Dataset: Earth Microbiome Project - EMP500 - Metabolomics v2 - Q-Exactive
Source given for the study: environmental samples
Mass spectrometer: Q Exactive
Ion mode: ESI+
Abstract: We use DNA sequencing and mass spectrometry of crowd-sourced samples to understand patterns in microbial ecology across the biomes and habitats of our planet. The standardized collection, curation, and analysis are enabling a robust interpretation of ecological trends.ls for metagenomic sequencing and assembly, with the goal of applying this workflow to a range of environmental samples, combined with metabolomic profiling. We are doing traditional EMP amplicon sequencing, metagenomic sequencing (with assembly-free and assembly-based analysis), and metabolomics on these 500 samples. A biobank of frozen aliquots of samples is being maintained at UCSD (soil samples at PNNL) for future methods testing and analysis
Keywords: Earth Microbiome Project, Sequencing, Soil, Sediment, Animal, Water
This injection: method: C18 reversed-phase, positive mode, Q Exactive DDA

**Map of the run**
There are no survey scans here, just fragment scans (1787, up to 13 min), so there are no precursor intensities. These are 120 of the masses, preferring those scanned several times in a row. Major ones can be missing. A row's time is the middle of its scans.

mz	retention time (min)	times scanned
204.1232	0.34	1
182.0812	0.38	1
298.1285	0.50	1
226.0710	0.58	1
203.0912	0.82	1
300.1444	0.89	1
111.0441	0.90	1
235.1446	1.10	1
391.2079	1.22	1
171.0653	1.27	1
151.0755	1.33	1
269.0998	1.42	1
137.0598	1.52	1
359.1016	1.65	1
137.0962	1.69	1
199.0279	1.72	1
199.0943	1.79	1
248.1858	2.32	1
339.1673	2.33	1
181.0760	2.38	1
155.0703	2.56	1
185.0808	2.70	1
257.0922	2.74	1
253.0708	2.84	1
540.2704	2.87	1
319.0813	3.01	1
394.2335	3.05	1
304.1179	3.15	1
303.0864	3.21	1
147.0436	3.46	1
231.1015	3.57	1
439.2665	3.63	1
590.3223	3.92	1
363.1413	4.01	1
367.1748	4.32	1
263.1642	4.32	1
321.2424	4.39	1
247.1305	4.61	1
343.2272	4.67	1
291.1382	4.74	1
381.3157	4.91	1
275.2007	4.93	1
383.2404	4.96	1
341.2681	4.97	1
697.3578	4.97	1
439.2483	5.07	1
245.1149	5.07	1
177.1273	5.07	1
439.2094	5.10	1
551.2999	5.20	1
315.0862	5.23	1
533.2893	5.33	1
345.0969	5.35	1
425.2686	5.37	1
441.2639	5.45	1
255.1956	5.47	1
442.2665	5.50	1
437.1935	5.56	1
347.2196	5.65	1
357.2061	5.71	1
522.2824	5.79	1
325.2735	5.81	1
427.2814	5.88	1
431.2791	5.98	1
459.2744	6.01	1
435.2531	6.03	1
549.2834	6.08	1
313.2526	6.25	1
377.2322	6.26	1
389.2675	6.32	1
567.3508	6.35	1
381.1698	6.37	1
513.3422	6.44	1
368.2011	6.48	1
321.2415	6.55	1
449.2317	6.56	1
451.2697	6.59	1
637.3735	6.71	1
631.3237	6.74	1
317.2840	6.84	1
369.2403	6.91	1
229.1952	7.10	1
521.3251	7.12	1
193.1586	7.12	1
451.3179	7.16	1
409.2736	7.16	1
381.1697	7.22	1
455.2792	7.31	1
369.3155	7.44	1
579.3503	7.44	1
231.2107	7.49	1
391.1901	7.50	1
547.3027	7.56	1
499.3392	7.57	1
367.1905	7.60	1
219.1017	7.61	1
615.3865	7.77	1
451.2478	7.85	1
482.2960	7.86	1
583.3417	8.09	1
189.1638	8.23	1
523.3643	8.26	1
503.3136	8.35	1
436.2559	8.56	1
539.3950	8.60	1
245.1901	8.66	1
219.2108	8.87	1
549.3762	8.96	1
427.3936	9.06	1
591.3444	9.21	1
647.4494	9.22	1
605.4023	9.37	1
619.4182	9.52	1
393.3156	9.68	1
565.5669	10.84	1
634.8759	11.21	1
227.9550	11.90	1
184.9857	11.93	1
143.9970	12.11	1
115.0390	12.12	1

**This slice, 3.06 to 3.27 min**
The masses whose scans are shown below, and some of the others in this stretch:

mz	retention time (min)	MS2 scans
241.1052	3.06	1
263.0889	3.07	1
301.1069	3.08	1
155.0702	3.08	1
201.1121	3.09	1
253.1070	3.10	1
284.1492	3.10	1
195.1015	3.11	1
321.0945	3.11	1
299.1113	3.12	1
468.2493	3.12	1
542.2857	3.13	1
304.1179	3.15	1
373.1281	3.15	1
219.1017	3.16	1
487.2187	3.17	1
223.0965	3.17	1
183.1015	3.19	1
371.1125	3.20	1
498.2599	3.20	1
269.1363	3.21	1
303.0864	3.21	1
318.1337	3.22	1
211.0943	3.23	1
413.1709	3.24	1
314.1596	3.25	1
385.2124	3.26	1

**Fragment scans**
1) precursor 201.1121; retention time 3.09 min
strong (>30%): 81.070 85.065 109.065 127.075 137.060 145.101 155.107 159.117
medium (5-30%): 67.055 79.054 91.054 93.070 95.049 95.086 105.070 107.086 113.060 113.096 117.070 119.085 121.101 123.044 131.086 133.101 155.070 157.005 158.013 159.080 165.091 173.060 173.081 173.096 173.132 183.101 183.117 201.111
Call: C10H17O4+; most likely C10H16O4 as [M+H]+. No structure assigned. (p = 0.72).
Peak formulas, by exact mass: 201.111 = precursor; 183.101 = C10H15O3+ (loss of H2O); 173.081 = C8H13O4+ (loss of C2H4); 165.091 = C10H13O2+ (loss of 2 H2O); 155.107 = C9H15O2+ (loss of CH2O2); 155.070 = C8H11O3+ (loss of C2H6O); 137.060 = C8H9O2+; 127.075 = C7H11O2+ (loss of C3H6O2); 123.044 = C7H7O2+; 119.085 = C9H11+; 117.070 = C9H9+; 113.096 = C7H13O+ (loss of C3H4O3); 113.060 = C6H9O2+ (loss of C4H8O2); 109.065 = C7H9O+ (loss of C3H8O3); 107.086 = C8H11+ (loss of C2H6O4); 105.070 = C8H9+; 95.086 = C7H11+; 95.049 = C6H7O+; 93.070 = C7H9+; 91.054 = C7H7+; 85.065 = C5H9O+; 81.070 = C6H9+; 79.054 = C6H7+; 67.055 = C5H7+

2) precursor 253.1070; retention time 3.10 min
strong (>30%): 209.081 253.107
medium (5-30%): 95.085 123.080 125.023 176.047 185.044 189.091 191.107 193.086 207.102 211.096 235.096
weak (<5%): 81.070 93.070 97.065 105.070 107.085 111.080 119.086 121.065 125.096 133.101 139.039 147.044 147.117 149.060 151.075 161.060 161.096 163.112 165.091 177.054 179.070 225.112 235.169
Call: The ion is C13H17O5+. (p = 0.99).
Peak formulas, by exact mass: 253.107 = precursor; 235.096 = C13H15O4+ (loss of H2O); 225.112 = C12H17O4+ (loss of CO); 211.096 = C11H15O4+ (loss of C2H2O); 209.081 = C11H13O4+ (loss of C2H4O); 207.102 = C12H15O3+ (loss of CH2O2); 193.086 = C11H13O3+ (loss of C2H4O2); 191.107 = C12H15O2+ (loss of CH2O3); 189.091 = C12H13O2+ (loss of CH2O2 + H2O); 185.044 = C8H9O5+ (loss of C5H8); 179.070 = C10H11O3+ (loss of C3H6O2); 177.054 = C10H9O3+ (loss of C3H8O2); 176.047 = C10H8O3+•; 165.091 = C10H13O2+ (loss of C3H4O3); 163.112 = C11H15O+ (loss of C2H2O4); 161.096 = C11H13O+ (loss of C2H4O4); 161.060 = C10H9O2+ (loss of C3H8O3); 151.075 = C9H11O2+; 149.060 = C9H9O2+; 147.117 = C11H15+; 147.044 = C9H7O2+; 139.039 = C7H7O3+; 125.096 = C8H13O+; 125.023 = C6H5O3+; 123.080 = C8H11O+; 121.065 = C8H9O+; 119.086 = C9H11+; 111.080 = C7H11O+; 107.085 = C8H11+; 105.070 = C8H9+; 97.065 = C6H9O+; 95.085 = C7H11+; 93.070 = C7H9+; 81.070 = C6H9+

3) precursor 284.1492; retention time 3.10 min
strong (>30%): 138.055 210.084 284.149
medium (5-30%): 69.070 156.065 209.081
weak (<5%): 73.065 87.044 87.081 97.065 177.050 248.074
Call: Tentative composition C14H22NO5+. (p = 0.58).
Peak formulas, by exact mass: 284.149 = precursor; 209.081 = C11H13O4+ (loss of C3H9NO); 156.065 = C7H10NO3+; 138.055 = C7H8NO2+; 97.065 = C6H9O+; 87.081 = C5H11O+; 87.044 = C4H7O2+; 73.065 = C4H9O+; 69.070 = C5H9+

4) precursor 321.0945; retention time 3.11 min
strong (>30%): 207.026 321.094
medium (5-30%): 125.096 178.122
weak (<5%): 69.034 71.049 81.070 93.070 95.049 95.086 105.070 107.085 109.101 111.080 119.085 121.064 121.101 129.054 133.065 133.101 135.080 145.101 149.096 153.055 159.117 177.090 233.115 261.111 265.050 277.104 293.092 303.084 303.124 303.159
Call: Tentative composition C14H18NaO7+. (p = 0.80).
Peak formulas, by exact mass: 321.094 = precursor; 303.084 = C14H16NaO6+ (loss of H2O); 277.104 = C13H18NaO5+ (loss of CO2); 233.115 = C12H18NaO3+ (loss of C2O4); 207.026 = C8H8NaO5+; 177.090 = C11H13O2+; 159.117 = C12H15+; 153.055 = C8H9O3+; 149.096 = C10H13O+; 145.101 = C11H13+; 135.080 = C9H11O+; 133.065 = C9H9O+; 129.054 = C6H9O3+; 125.096 = C8H13O+; 121.064 = C8H9O+; 119.085 = C9H11+; 111.080 = C7H11O+; 109.101 = C8H13+; 107.085 = C8H11+; 105.070 = C8H9+; 95.086 = C7H11+; 95.049 = C6H7O+; 93.070 = C7H9+; 81.070 = C6H9+; 71.049 = C4H7O+; 69.034 = C4H5O+

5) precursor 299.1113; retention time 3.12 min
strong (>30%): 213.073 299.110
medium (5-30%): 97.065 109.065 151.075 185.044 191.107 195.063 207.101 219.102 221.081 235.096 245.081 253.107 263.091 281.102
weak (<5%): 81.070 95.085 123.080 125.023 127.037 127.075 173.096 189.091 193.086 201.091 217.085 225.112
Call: C12H20NaO7+; most likely C12H20O7 as [M+Na]+. No structure assigned. This scan alone may not settle the call. (p = 0.81).
Chance of each structure for C12H20O7 [M+Na]+: 3R-[3R-(3R-Hydroxybutyryloxy)-butyryloxy)buteric acid, CC(O)CC(=O)OC(C)CC(=O)OC(C)CC(=O)O: 35%; other: 65%
Peak formulas, by exact mass: 299.110 = precursor; 225.112 = C12H17O4+; 221.081 = C12H13O4+; 213.073 = C8H14NaO5+ (loss of C4H6O2); 207.101 = C12H15O3+; 195.063 = C8H12NaO4+; 193.086 = C11H13O3+; 185.044 = C8H9O5+; 151.075 = C9H11O2+; 127.075 = C7H11O2+; 127.037 = C4H8NaO3+; 125.023 = C6H5O3+; 123.080 = C8H11O+; 109.065 = C7H9O+; 97.065 = C6H9O+; 95.085 = C7H11+; 81.070 = C6H9+

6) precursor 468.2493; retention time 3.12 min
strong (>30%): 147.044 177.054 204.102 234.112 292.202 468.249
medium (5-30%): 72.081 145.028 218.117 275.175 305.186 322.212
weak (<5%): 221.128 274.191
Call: [M+H]+ of C26H33N3O5; a weak lead is COc1cc(C=CC(=O)NCCCCN(CCCN)C(=O)C=Cc2ccc(O)cc2)ccc1O or something close to it. (p = 0.53). Likely class: Cinnamic acids and derivatives.
Chance of each structure for C26H33N3O5 [M+H]+: COc1cc(C=CC(=O)NCCCCN(CCCN)C(=O)C=Cc2ccc(O)cc2)ccc1O: 12%; COc1cc(C=CC(=O)NCCCCNCCCNC(=O)C=Cc2ccc(O)cc2)ccc1O: 11%; COc1cc(C=CC(=O)N(CCCCN)CCCNC(=O)C=Cc2ccc(O)cc2)ccc1O: 10%; COc1cc(C=CC(=O)NCCCNCCCCNC(=O)C=Cc2ccc(O)cc2)ccc1O: 5%; other: 62%
Peak formulas, by exact mass: 468.249 = precursor; 322.212 = C17H28N3O3+; 305.186 = C17H25N2O3+; 292.202 = C16H26N3O2+; 275.175 = C16H23N2O2+; 274.191 = C16H24N3O+; 234.112 = C13H16NO3+; 221.128 = C12H17N2O2+; 218.117 = C13H16NO2+; 204.102 = C12H14NO2+; 177.054 = C10H9O3+; 147.044 = C9H7O2+; 145.028 = C9H5O2+; 72.081 = C4H10N+

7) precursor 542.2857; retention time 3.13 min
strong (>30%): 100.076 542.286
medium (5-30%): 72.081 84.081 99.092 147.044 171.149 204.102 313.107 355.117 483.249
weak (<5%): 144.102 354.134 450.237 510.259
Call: C29H40N3O7+; most likely C29H39N3O7 as [M+H]+. No structure assigned. (p = 0.83).
Peak formulas, by exact mass: 542.286 = precursor; 510.259 = C28H36N3O6+ (loss of CH4O); 483.249 = C27H35N2O6+ (loss of C2H5NO); 450.237 = C26H32N3O4+ (loss of C3H8O3); 355.117 = C20H19O6+; 354.134 = C20H20NO5+; 313.107 = C18H17O5+; 204.102 = C12H14NO2+; 171.149 = C9H19N2O+; 147.044 = C9H7O2+; 144.102 = C7H14NO2+; 100.076 = C5H10NO+; 99.092 = C5H11N2+; 84.081 = C5H10N+; 72.081 = C4H10N+

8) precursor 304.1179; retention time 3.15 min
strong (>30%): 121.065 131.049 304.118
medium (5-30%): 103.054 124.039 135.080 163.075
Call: The ion is C16H18NO5+. (p = 0.99).
Peak formulas, by exact mass: 304.118 = precursor; 163.075 = C10H11O2+; 135.080 = C9H11O+; 131.049 = C9H7O+; 124.039 = C6H6NO2+; 121.065 = C8H9O+; 103.054 = C8H7+

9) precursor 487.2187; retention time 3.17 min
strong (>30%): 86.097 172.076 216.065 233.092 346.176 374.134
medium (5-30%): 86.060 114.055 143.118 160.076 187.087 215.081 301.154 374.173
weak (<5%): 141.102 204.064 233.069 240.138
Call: Tentative composition C24H31N4O7+. (p = 0.51).
Peak formulas, by exact mass: 374.134 = C18H20N3O6+; 346.176 = C18H24N3O4+; 301.154 = C17H21N2O3+; 240.138 = C16H18NO+; 233.092 = C12H13N2O3+; 216.065 = C12H10NO3+; 215.081 = C12H11N2O2+; 187.087 = C11H11N2O+; 172.076 = C11H10NO+; 160.076 = C10H10NO+; 143.118 = C7H15N2O+; 141.102 = C7H13N2O+; 114.055 = C5H8NO2+; 86.097 = C5H12N+; 86.060 = C4H8NO+

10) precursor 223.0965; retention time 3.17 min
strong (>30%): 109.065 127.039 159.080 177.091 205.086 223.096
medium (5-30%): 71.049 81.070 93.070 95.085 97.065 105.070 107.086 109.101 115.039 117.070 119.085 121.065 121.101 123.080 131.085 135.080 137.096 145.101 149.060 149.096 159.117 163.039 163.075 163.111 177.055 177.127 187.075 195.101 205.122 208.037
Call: The ion is C12H15O4+. (p = 0.99).
Peak formulas, by exact mass: 223.096 = precursor; 205.086 = C12H13O3+ (loss of H2O); 195.101 = C11H15O3+ (loss of CO); 187.075 = C12H11O2+ (loss of 2 H2O); 177.091 = C11H13O2+ (loss of CH2O2); 177.055 = C10H9O3+ (loss of C2H6O); 163.075 = C10H11O2+ (loss of C2H4O2); 163.039 = C9H7O3+ (loss of C3H8O); 159.080 = C11H11O+ (loss of CH2O2 + H2O); 149.096 = C10H13O+ (loss of C2H2O3); 149.060 = C9H9O2+ (loss of C3H6O2); 145.101 = C11H13+ (loss of CH2O4); 137.096 = C9H13O+ (loss of C3H2O3); 135.080 = C9H11O+ (loss of C3H4O3); 131.085 = C10H11+ (loss of C2H4O4); 127.039 = C6H7O3+ (loss of C6H8O); 123.080 = C8H11O+; 121.065 = C8H9O+; 119.085 = C9H11+; 117.070 = C9H9+; 115.039 = C5H7O3+; 109.101 = C8H13+; 109.065 = C7H9O+; 107.086 = C8H11+; 105.070 = C8H9+; 97.065 = C6H9O+; 95.085 = C7H11+; 93.070 = C7H9+; 81.070 = C6H9+; 71.049 = C4H7O+

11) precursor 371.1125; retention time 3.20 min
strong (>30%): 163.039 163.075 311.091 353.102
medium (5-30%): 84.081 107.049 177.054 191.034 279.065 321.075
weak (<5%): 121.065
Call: Precursor loses H2O to 353.102, C2H4O2 to 311.091. Small ions: 107.049 C7H7O+, 84.081 C5H10N+. Formula: undetermined. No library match.

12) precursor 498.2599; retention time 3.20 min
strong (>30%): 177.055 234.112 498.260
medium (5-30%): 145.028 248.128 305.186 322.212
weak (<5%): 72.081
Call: [M+H]+ of Di-feruloyl-spermidine (C27H35N3O6); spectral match. COc1cc(C=CC(=O)NCCCCNCCCNC(=O)C=Cc2ccc(O)c(OC)c2)ccc1O. Belongs to Benzenoids > Phenols.
Peak formulas, by exact mass: 498.260 = precursor; 322.212 = C17H28N3O3+; 305.186 = C17H25N2O3+; 234.112 = C13H16NO3+; 177.055 = C10H9O3+ feruloyl acylium; 145.028 = C9H5O2+

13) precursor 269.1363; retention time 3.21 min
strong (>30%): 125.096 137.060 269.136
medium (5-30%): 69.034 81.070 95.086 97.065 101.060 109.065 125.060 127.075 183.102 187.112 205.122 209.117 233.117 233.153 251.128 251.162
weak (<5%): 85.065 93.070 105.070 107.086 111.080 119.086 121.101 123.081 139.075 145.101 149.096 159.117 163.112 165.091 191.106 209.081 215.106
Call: Small ions: 159.117 C12H15+, 149.096 C10H13O+, 145.101 C11H13+, 137.060 C8H9O2+, 127.075 C7H11O2+, 125.096 C8H13O+, 119.086 C9H11+, 111.080 C7H11O+, 107.086 C8H11+, 105.070 C8H9+, 101.060 C5H9O2+, 97.065 C6H9O+, 95.086 C7H11+, 93.070 C7H9+, 85.065 C5H9O+, 81.070 C6H9+, 69.034 C4H5O+. Tentative formulas, best first: C12H22NaO5+, score 0.24. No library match.

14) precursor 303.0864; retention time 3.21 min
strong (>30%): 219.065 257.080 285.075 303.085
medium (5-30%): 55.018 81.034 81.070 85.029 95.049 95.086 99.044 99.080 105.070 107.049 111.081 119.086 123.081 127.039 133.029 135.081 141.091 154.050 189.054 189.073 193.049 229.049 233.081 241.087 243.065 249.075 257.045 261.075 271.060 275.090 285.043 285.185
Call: C16H15O6+; most likely C16H14O6 as [M+H]+. No structure assigned. (p = 0.84).
Peak formulas, by exact mass: 303.085 = precursor; 285.075 = C16H13O5+ (loss of H2O); 271.060 = C15H11O5+ (loss of CH4O); 261.075 = C14H13O5+ (loss of C2H2O); 257.080 = C15H13O4+ (loss of CH2O2); 257.045 = C14H9O5+ (loss of C2H6O); 249.075 = C13H13O5+ (loss of C3H2O); 243.065 = C14H11O4+ (loss of C2H4O2); 241.087 = C15H13O3+ (loss of CH2O3); 233.081 = C13H13O4+ (loss of C3H2O2); 229.049 = C13H9O4+ (loss of C3H6O2); 219.065 = C12H11O4+ (loss of C4H4O2); 193.049 = C10H9O4+; 189.054 = C11H9O3+; 135.081 = C9H11O+; 133.029 = C8H5O2+; 127.039 = C6H7O3+; 123.081 = C8H11O+; 119.086 = C9H11+; 107.049 = C7H7O+; 105.070 = C8H9+; 99.044 = C5H7O2+; 95.049 = C6H7O+; 85.029 = C4H5O2+; 81.070 = C6H9+; 81.034 = C5H5O+; 55.018 = C3H3O+

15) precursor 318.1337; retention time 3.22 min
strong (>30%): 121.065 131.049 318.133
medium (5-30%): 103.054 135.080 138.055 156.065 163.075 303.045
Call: C17H20NO5+; most likely C17H19NO5 as [M+H]+. No structure assigned. (p = 0.86).
Peak formulas, by exact mass: 318.133 = precursor; 163.075 = C10H11O2+; 156.065 = C7H10NO3+; 138.055 = C7H8NO2+; 135.080 = C9H11O+; 131.049 = C9H7O+; 121.065 = C8H9O+; 103.054 = C8H7+

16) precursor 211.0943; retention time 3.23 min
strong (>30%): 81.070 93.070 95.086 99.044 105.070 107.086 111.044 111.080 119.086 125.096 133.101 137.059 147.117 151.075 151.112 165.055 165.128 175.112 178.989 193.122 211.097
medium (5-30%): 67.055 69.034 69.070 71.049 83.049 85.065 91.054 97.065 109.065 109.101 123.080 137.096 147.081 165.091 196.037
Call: Small ions: 137.096 C9H13O+, 125.096 C8H13O+, 111.080 C7H11O+, 109.101 C8H13+, 99.044 C5H7O2+, 97.065 C6H9O+, 95.086 C7H11+, 85.065 C5H9O+, 83.049 C5H7O+, 81.070 C6H9+, 71.049 C4H7O+, 69.070 C5H9+, 69.034 C4H5O+, 67.055 C5H7+. Formula: undetermined. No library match.

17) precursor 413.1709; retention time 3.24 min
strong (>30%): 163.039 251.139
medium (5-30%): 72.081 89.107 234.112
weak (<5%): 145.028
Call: Tentatively Dicaffeoylputrescine, O=C(C=Cc1ccc(O)c(O)c1)NCCCCNC(=O)C=Cc1ccc(O)c(O)c1 (C22H24N2O6, [M+H]+). (p = 0.65). Likely class: Cinnamic acids and derivatives.
Chance of each structure for C22H24N2O6 [M+H]+: Dicaffeoylputrescine, O=C(C=Cc1ccc(O)c(O)c1)NCCCCNC(=O)C=Cc1ccc(O)c(O)c1: 65%; other: 35%
Peak formulas, by exact mass: 251.139 = C13H19N2O3+; 234.112 = C13H16NO3+; 163.039 = C9H7O3+; 145.028 = C9H5O2+; 89.107 = C4H13N2+; 72.081 = C4H10N+

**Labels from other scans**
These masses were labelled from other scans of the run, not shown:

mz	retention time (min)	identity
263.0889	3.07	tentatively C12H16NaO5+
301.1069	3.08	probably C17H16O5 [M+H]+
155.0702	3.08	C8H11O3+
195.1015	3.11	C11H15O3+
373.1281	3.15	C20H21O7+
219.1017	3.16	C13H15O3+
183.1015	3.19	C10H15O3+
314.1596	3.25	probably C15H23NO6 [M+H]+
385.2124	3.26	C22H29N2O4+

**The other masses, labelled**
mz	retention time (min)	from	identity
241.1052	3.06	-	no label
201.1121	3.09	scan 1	probably C10H16O4 [M+H]+
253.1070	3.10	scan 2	C13H17O5+
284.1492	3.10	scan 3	tentatively C14H22NO5+
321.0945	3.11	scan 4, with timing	tentatively C14H18NaO7+, though it may just be [M+2Na-H]+ of the molecule that gives 299.1113 (C12H20O7)
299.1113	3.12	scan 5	probably C12H20O7 [M+Na]+
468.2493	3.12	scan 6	tentatively COc1cc(C=CC(=O)NCCCCN(CCCN)C(=O)C=Cc2ccc(O)cc2)ccc1O or an isomer, C26H33N3O5 [M+H]+
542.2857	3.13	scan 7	probably C29H39N3O7 [M+H]+
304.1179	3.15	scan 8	C16H18NO5+
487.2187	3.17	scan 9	tentatively C24H31N4O7+
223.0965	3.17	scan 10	C12H15O4+
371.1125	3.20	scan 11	no label
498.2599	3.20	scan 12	putatively Di-feruloyl-spermidine, C27H35N3O6 [M+H]+
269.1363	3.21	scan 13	no label
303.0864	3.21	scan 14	probably C16H14O6 [M+H]+
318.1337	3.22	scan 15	probably C17H19NO5 [M+H]+
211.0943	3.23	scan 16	no label
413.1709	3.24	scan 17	tentatively Dicaffeoylputrescine, C22H24N2O6 [M+H]+